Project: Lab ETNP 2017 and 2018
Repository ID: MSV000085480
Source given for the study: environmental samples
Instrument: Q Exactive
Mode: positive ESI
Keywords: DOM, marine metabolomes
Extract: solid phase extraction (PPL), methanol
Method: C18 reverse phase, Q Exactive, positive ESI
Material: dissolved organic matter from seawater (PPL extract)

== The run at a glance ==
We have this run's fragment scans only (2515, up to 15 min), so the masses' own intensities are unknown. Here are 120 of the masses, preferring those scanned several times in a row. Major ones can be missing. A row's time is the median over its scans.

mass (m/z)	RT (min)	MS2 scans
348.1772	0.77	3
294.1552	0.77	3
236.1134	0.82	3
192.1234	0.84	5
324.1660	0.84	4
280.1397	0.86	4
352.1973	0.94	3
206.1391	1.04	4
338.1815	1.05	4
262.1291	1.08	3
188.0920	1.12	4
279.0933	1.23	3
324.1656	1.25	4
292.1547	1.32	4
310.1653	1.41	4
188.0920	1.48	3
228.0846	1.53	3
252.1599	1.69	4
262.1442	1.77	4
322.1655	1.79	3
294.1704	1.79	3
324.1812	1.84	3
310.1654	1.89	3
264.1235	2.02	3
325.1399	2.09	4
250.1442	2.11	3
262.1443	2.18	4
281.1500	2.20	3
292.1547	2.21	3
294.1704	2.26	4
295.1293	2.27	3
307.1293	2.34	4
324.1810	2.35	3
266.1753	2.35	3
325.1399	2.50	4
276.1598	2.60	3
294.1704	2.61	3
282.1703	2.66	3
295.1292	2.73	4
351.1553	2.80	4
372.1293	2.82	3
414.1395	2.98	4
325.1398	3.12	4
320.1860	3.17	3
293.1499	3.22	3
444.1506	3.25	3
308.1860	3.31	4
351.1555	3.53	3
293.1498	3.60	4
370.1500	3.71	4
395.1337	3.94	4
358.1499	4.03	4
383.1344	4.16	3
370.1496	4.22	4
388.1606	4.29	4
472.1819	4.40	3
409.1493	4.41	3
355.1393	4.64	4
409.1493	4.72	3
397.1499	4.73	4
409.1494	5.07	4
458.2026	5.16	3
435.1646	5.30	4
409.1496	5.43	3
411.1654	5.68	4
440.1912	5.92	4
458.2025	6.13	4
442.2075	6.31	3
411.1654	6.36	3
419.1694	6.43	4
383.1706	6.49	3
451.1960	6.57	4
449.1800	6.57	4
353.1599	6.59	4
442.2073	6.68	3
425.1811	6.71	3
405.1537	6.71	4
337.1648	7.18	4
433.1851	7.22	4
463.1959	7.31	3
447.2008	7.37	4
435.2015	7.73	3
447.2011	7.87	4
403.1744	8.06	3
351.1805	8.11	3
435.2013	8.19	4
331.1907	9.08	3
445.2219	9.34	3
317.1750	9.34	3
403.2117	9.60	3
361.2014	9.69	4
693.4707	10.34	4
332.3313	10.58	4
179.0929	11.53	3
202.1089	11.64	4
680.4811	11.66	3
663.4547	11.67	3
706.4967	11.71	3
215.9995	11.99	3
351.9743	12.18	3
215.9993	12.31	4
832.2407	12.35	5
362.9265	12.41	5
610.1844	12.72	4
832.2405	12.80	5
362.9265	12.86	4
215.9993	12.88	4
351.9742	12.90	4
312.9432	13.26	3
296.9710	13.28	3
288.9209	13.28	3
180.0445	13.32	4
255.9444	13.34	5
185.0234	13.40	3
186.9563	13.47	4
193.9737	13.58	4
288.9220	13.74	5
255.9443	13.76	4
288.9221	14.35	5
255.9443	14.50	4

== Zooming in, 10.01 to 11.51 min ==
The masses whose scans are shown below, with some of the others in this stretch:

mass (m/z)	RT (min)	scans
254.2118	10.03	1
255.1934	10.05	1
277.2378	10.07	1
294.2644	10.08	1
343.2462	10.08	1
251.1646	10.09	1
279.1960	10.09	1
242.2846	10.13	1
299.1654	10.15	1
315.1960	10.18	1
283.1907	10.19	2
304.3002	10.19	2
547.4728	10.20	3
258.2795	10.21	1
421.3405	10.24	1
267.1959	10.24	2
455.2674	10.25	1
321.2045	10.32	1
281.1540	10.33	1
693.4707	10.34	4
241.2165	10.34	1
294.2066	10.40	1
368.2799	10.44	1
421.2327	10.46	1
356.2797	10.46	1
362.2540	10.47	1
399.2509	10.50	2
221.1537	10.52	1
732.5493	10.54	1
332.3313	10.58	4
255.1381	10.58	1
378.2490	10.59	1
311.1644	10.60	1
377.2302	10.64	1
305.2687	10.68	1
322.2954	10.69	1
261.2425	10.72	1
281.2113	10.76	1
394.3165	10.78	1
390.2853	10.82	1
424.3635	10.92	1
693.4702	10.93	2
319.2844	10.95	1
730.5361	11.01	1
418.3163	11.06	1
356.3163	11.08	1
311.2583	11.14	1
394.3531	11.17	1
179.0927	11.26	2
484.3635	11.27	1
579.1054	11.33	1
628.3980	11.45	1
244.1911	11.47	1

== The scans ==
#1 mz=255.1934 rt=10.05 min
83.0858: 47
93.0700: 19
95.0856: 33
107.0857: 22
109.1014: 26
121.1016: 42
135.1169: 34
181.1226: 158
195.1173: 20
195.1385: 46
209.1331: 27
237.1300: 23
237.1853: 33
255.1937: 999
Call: The ion is C13H28NaO3+. Another ion of the same compound would help confirm this.

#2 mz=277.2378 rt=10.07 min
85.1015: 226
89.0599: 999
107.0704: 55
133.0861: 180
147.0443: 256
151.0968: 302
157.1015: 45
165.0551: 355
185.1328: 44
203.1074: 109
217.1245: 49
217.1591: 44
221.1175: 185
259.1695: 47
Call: [M+H]+ of C15H32O4; best candidate, uncertain: 2-[2-(2-nonoxyethoxy)ethoxy]ethanol, CCCCCCCCCOCCOCCOCCO.
Assigned peaks:
- m/z 85.1015 C6H13+
- m/z 107.0704 C4H11O3+
- m/z 151.0968 C6H15O4+
Ranked candidates for C15H32O4 [M+H]+:
- 2-[2-(2-nonoxyethoxy)ethoxy]ethanol, CCCCCCCCCOCCOCCOCCO 0.59
- none of these 0.41

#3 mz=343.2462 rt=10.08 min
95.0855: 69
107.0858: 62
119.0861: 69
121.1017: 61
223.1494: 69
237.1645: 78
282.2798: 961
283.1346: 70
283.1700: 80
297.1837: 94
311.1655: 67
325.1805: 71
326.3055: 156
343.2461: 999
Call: The ion is C17H36NaO5+. Another ion of the same compound would help confirm this.

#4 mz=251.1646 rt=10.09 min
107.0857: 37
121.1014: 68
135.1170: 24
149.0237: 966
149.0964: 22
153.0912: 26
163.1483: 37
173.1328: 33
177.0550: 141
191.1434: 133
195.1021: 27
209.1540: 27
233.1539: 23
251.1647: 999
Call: C15H23O3+; most likely C15H22O3 as [M+H]+. No structure assigned.

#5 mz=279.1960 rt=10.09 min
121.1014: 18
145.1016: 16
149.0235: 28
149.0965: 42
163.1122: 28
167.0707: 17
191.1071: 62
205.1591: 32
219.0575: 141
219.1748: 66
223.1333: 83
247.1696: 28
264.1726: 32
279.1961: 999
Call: C17H27O3+; most likely C17H26O3 as [M+H]+. No structure assigned.
Assigned peaks:
- m/z 121.1014 C9H13+
- m/z 145.1016 C11H13+
- m/z 149.0965 C10H13O+
- m/z 163.1122 C11H15O+
- m/z 167.0707 C9H11O3+
- m/z 191.1071 C12H15O2+ (loss of C5H12O)
- m/z 205.1591 C14H21O+ (loss of C3H6O2)
- m/z 219.1748 C15H23O+ (loss of C2H4O2)
- m/z 223.1333 C13H19O3+ (loss of C4H8)
- m/z 247.1696 C16H23O2+ (loss of CH4O)
- m/z 264.1726 C16H24O3+•
- m/z 279.1961 precursor

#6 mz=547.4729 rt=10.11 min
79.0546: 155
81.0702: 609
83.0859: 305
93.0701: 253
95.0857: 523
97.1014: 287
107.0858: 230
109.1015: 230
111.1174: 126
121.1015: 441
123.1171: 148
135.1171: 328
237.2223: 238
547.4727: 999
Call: The ion is C35H63O4+.
Assigned peaks:
- m/z 79.0546 C6H7+
- m/z 81.0702 C6H9+
- m/z 83.0859 C6H11+
- m/z 93.0701 C7H9+
- m/z 95.0857 C7H11+
- m/z 97.1014 C7H13+
- m/z 107.0858 C8H11+
- m/z 109.1015 C8H13+
- m/z 111.1174 C8H15+
- m/z 121.1015 C9H13+
- m/z 123.1171 C9H15+
- m/z 135.1171 C10H15+
- m/z 237.2223 C16H29O+
- m/z 547.4727 precursor

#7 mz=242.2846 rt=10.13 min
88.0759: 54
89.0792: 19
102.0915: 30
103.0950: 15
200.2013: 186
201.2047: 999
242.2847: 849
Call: The ion is C16H36N+. Some main peaks are unassigned, so the spectrum may be mixed.

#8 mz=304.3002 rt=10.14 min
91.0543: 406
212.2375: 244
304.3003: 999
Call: [M]+ of C21H38N: Benzododecinium, CCCCCCCCCCCC[N+](C)(C)Cc1ccccc1, or an isomer much like it.
Assigned peaks:
- m/z 91.0543 C7H7+
- m/z 212.2375 C14H30N+ (loss of C7H8)
- m/z 304.3003 precursor

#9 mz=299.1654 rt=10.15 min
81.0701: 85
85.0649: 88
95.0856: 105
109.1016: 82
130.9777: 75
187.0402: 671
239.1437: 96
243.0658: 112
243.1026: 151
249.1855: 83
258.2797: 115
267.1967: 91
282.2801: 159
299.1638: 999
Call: Ion formula probably C19H23O3+.
Assigned peaks:
- m/z 81.0701 C6H9+
- m/z 85.0649 C5H9O+
- m/z 95.0856 C7H11+
- m/z 109.1016 C8H13+
- m/z 187.0402 C11H7O3+
- m/z 239.1437 C17H19O+ (loss of C2H4O2)
- m/z 243.1026 C15H15O3+ (loss of C4H8)
- m/z 299.1638 precursor

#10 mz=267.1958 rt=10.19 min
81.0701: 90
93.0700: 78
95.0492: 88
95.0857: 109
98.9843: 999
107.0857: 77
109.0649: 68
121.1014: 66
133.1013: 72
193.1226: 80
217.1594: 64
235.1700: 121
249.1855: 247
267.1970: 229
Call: The ion is C16H27O3+. Some main peaks are unassigned, so the spectrum may be mixed.

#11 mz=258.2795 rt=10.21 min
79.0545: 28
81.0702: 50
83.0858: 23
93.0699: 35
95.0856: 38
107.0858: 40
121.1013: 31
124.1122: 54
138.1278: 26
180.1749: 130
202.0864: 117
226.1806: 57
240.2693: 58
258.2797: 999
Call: The ion is C16H36NO+. A better scan would help confirm this.

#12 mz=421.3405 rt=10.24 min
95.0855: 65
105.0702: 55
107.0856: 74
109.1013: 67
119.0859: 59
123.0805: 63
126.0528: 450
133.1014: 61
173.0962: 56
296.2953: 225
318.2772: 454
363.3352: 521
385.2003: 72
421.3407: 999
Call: C23H46N2NaO3+; most likely C23H46N2O3 as [M+Na]+. No structure assigned.
Assigned peaks:
- m/z 95.0855 C7H11+
- m/z 105.0702 C8H9+
- m/z 107.0856 C8H11+
- m/z 109.1013 C8H13+
- m/z 119.0859 C9H11+
- m/z 123.0805 C8H11O+
- m/z 126.0528 C4H9NNaO2+
- m/z 133.1014 C10H13+
- m/z 173.0962 C12H13O+
- m/z 296.2953 C19H38NO+
- m/z 318.2772 C19H37NNaO+
- m/z 363.3352 C21H44N2NaO+ (loss of C2H2O2)
- m/z 421.3407 precursor
Ranked candidates for C23H46N2O3 [M+Na]+:
- pendecamaine, CCCCCCCCCCCCCCCC(=O)NCCC[N+](C)(C)CC(=O)[O-] 0.52
- CCCCCCCCC(CCCCCC)C([O-])=NCCC[N+](C)(C)CC(=O)O 0.07
- none of these 0.41

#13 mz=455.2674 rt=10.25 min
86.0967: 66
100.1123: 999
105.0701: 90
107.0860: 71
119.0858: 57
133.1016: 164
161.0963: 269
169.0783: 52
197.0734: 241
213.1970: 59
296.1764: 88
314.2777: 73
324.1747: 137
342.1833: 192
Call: Low-mass fragments fit 133.1016 C10H13+, 119.0858 C9H11+, 107.0860 C8H11+, 105.0701 C8H9+, 100.1123 C6H14N+, 86.0967 C5H12N+. Formula: undetermined. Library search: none.

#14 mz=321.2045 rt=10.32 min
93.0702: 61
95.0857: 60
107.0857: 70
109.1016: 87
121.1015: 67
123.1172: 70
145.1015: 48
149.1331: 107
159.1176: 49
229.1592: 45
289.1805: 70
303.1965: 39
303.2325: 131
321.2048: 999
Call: Ion formula probably C17H30NaO4+. Class: Fatty Acyls. Another ion of the same compound would help confirm this.
Assigned peaks:
- m/z 93.0702 C7H9+
- m/z 95.0857 C7H11+
- m/z 107.0857 C8H11+
- m/z 109.1016 C8H13+
- m/z 121.1015 C9H13+
- m/z 123.1172 C9H15+
- m/z 145.1015 C11H13+
- m/z 149.1331 C11H17+
- m/z 159.1176 C12H15+
- m/z 229.1592 C16H21O+
- m/z 321.2048 precursor

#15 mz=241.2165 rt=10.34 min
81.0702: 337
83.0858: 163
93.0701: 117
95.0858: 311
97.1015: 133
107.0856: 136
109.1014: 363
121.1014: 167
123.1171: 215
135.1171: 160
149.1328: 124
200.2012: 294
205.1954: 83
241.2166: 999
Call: C15H29O2+; most likely C15H28O2 as [M+H]+. No structure assigned.
Assigned peaks:
- m/z 81.0702 C6H9+
- m/z 83.0858 C6H11+
- m/z 93.0701 C7H9+
- m/z 95.0858 C7H11+
- m/z 97.1015 C7H13+
- m/z 107.0856 C8H11+
- m/z 109.1014 C8H13+
- m/z 121.1014 C9H13+
- m/z 123.1171 C9H15+
- m/z 205.1954 C15H25+ (loss of 2 H2O)
- m/z 241.2166 precursor

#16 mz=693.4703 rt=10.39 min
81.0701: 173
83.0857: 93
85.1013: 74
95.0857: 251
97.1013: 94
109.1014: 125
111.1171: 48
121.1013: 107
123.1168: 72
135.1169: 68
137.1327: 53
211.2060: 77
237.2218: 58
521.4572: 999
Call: C36H70O10P+; most likely C36H69O10P as [M+H]+. No structure assigned.
Assigned peaks:
- m/z 81.0701 C6H9+
- m/z 83.0857 C6H11+
- m/z 85.1013 C6H13+
- m/z 95.0857 C7H11+
- m/z 97.1013 C7H13+
- m/z 109.1014 C8H13+
- m/z 111.1171 C8H15+
- m/z 121.1013 C9H13+
- m/z 123.1168 C9H15+
- m/z 135.1169 C10H15+
- m/z 137.1327 C10H17+
- m/z 211.2060 C14H27O+
- m/z 237.2218 C16H29O+
- m/z 521.4572 C33H61O4+

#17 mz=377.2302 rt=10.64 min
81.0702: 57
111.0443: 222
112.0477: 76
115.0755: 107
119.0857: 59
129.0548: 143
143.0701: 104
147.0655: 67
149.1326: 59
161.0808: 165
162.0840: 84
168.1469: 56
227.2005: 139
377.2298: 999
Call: C20H34NaO5+; most likely C20H34O5 as [M+Na]+. No structure assigned.
Assigned peaks:
- m/z 81.0702 C6H9+
- m/z 111.0443 C6H7O2+
- m/z 115.0755 C6H11O2+
- m/z 119.0857 C9H11+
- m/z 129.0548 C6H9O3+
- m/z 143.0701 C7H11O3+
- m/z 147.0655 C6H11O4+
- m/z 149.1326 C11H17+
- m/z 161.0808 C7H13O4+
- m/z 227.2005 C14H27O2+
- m/z 377.2298 precursor

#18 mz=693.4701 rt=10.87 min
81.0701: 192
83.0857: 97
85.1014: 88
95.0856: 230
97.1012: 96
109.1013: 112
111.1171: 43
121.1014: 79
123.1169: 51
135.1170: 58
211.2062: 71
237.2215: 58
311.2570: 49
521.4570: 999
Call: C36H70O10P+; most likely C36H69O10P as [M+H]+. No structure assigned.
Assigned peaks:
- m/z 81.0701 C6H9+
- m/z 83.0857 C6H11+
- m/z 85.1014 C6H13+
- m/z 95.0856 C7H11+
- m/z 97.1012 C7H13+
- m/z 109.1013 C8H13+
- m/z 111.1171 C8H15+
- m/z 121.1014 C9H13+
- m/z 123.1169 C9H15+
- m/z 135.1170 C10H15+
- m/z 211.2062 C14H27O+
- m/z 237.2215 C16H29O+
- m/z 521.4570 C33H61O4+

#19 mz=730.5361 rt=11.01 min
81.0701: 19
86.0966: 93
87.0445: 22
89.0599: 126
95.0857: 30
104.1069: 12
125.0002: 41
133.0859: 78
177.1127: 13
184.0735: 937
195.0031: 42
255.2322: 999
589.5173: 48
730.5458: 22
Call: [M+H]+ of PC 32:2, C40H76NO8P (rule-based lipid annotation).
Assigned peaks:
- m/z 86.0966 C5H12N+
- m/z 125.0002 C2H6O4P+
- m/z 184.0735 C5H15NO4P+
- m/z 255.2322 C16H31O2+
- m/z 730.5458 precursor

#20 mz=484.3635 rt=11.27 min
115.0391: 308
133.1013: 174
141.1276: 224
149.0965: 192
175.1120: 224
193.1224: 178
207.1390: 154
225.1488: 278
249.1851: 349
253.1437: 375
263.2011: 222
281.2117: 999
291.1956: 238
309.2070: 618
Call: C27H50NO6+; most likely C27H46O6 as [M+NH4]+. No structure assigned.
Assigned peaks:
- m/z 115.0391 C5H7O3+
- m/z 133.1013 C10H13+
- m/z 141.1276 C9H17O+
- m/z 149.0965 C10H13O+
- m/z 175.1120 C12H15O+
- m/z 193.1224 C12H17O2+
- m/z 207.1390 C13H19O2+
- m/z 225.1488 C13H21O3+
- m/z 249.1851 C16H25O2+
- m/z 253.1437 C14H21O4+
- m/z 263.2011 C17H27O2+
- m/z 281.2117 C17H29O3+
- m/z 309.2070 C18H29O4+

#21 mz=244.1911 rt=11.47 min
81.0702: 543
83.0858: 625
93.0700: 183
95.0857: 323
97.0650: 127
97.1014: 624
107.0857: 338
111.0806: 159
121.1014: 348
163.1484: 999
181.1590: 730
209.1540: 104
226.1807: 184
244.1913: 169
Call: The ion is C13H26NO3+.
Assigned peaks:
- m/z 81.0702 C6H9+
- m/z 83.0858 C6H11+
- m/z 93.0700 C7H9+
- m/z 95.0857 C7H11+
- m/z 97.0650 C6H9O+
- m/z 97.1014 C7H13+
- m/z 107.0857 C8H11+
- m/z 111.0806 C7H11O+
- m/z 121.1014 C9H13+
- m/z 163.1484 C12H19+
- m/z 181.1590 C12H21O+ (loss of CH5NO2)
- m/z 209.1540 C13H21O2+ (loss of H2O + NH3)
- m/z 226.1807 C13H24NO2+ (loss of H2O)
- m/z 244.1913 precursor

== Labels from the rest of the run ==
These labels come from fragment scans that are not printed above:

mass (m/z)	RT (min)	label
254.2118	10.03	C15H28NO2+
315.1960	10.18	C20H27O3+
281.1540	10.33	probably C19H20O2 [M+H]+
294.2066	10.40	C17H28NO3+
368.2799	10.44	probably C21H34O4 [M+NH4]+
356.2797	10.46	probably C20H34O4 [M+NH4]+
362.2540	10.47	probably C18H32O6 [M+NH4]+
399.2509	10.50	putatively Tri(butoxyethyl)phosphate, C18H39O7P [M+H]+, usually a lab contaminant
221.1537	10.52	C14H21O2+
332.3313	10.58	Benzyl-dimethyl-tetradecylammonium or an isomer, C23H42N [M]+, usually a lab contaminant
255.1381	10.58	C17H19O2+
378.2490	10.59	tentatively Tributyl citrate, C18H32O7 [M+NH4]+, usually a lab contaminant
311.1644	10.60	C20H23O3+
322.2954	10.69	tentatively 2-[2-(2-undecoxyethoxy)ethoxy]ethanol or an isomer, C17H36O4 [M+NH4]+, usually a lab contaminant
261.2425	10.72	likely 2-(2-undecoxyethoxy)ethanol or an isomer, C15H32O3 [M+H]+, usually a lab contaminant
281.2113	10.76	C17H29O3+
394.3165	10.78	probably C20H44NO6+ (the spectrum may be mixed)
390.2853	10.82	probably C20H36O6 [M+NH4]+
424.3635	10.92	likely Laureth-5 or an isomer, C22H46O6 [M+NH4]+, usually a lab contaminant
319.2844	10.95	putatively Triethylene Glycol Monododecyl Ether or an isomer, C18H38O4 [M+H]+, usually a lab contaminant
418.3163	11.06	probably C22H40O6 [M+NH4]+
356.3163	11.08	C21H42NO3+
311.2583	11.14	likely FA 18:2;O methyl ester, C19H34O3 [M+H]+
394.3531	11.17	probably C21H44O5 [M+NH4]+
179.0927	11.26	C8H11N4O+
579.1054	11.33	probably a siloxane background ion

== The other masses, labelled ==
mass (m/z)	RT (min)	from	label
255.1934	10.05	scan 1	probably C13H28NaO3+
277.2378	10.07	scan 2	tentatively 2-[2-(2-nonoxyethoxy)ethoxy]ethanol, C15H32O4 [M+H]+, usually a lab contaminant
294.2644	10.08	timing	probably [M+NH4]+ of the molecule that gives 277.2378 (tentatively 2-[2-(2-nonoxyethoxy)ethoxy]ethanol), usually a lab contaminant
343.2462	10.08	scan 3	probably C17H36NaO5+
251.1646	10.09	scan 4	probably C15H22O3 [M+H]+
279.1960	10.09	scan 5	probably C17H26O3 [M+H]+
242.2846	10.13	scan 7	probably C16H36N+ (the spectrum may be mixed)
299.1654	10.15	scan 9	tentatively C19H23O3+
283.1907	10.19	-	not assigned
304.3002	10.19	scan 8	Benzododecinium or an isomer, C21H38N [M]+, usually a lab contaminant
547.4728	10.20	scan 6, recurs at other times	C35H63O4+ (perhaps background, or a peak's tail)
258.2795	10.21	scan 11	probably C16H36NO+
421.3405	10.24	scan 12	probably C23H46N2O3 [M+Na]+
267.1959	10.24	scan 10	probably C16H27O3+ (the spectrum may be mixed)
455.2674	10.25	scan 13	not assigned
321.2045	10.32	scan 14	tentatively C17H30NaO4+
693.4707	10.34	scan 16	probably C36H69O10P [M+H]+
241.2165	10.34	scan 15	probably C15H28O2 [M+H]+
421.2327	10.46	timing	probably [M+Na]+ of the molecule that gives 399.2509 (putatively Tri(butoxyethyl)phosphate), usually a lab contaminant
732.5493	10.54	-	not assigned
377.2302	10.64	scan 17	probably C20H34O5 [M+Na]+
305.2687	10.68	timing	probably [M+H]+ of the molecule that gives 322.2954 (tentatively 2-[2-(2-undecoxyethoxy)ethoxy]ethanol or an isomer), usually a lab contaminant
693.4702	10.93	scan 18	probably C36H69O10P [M+H]+
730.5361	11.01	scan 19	PC 32:2, C40H76NO8P [M+H]+
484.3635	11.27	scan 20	probably C27H46O6 [M+NH4]+
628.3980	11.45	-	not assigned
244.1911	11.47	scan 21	C13H26NO3+

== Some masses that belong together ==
- At 10.07 min, 2 masses probably come from one molecule, tentatively 2-[2-(2-nonoxyethoxy)ethoxy]ethanol (C15H32O4), usually a lab contaminant: 277.2378 [M+H]+ and 294.2644 [M+NH4]+.
- At 10.50 min, 2 masses probably come from one molecule, putatively Tri(butoxyethyl)phosphate (C18H39O7P), usually a lab contaminant: 399.2509 [M+H]+ and 421.2327 [M+Na]+.
- At 10.69 min, 2 masses probably come from one molecule, tentatively 2-[2-(2-undecoxyethoxy)ethoxy]ethanol or an isomer (C17H36O4), usually a lab contaminant: 322.2954 [M+NH4]+ and 305.2687 [M+H]+.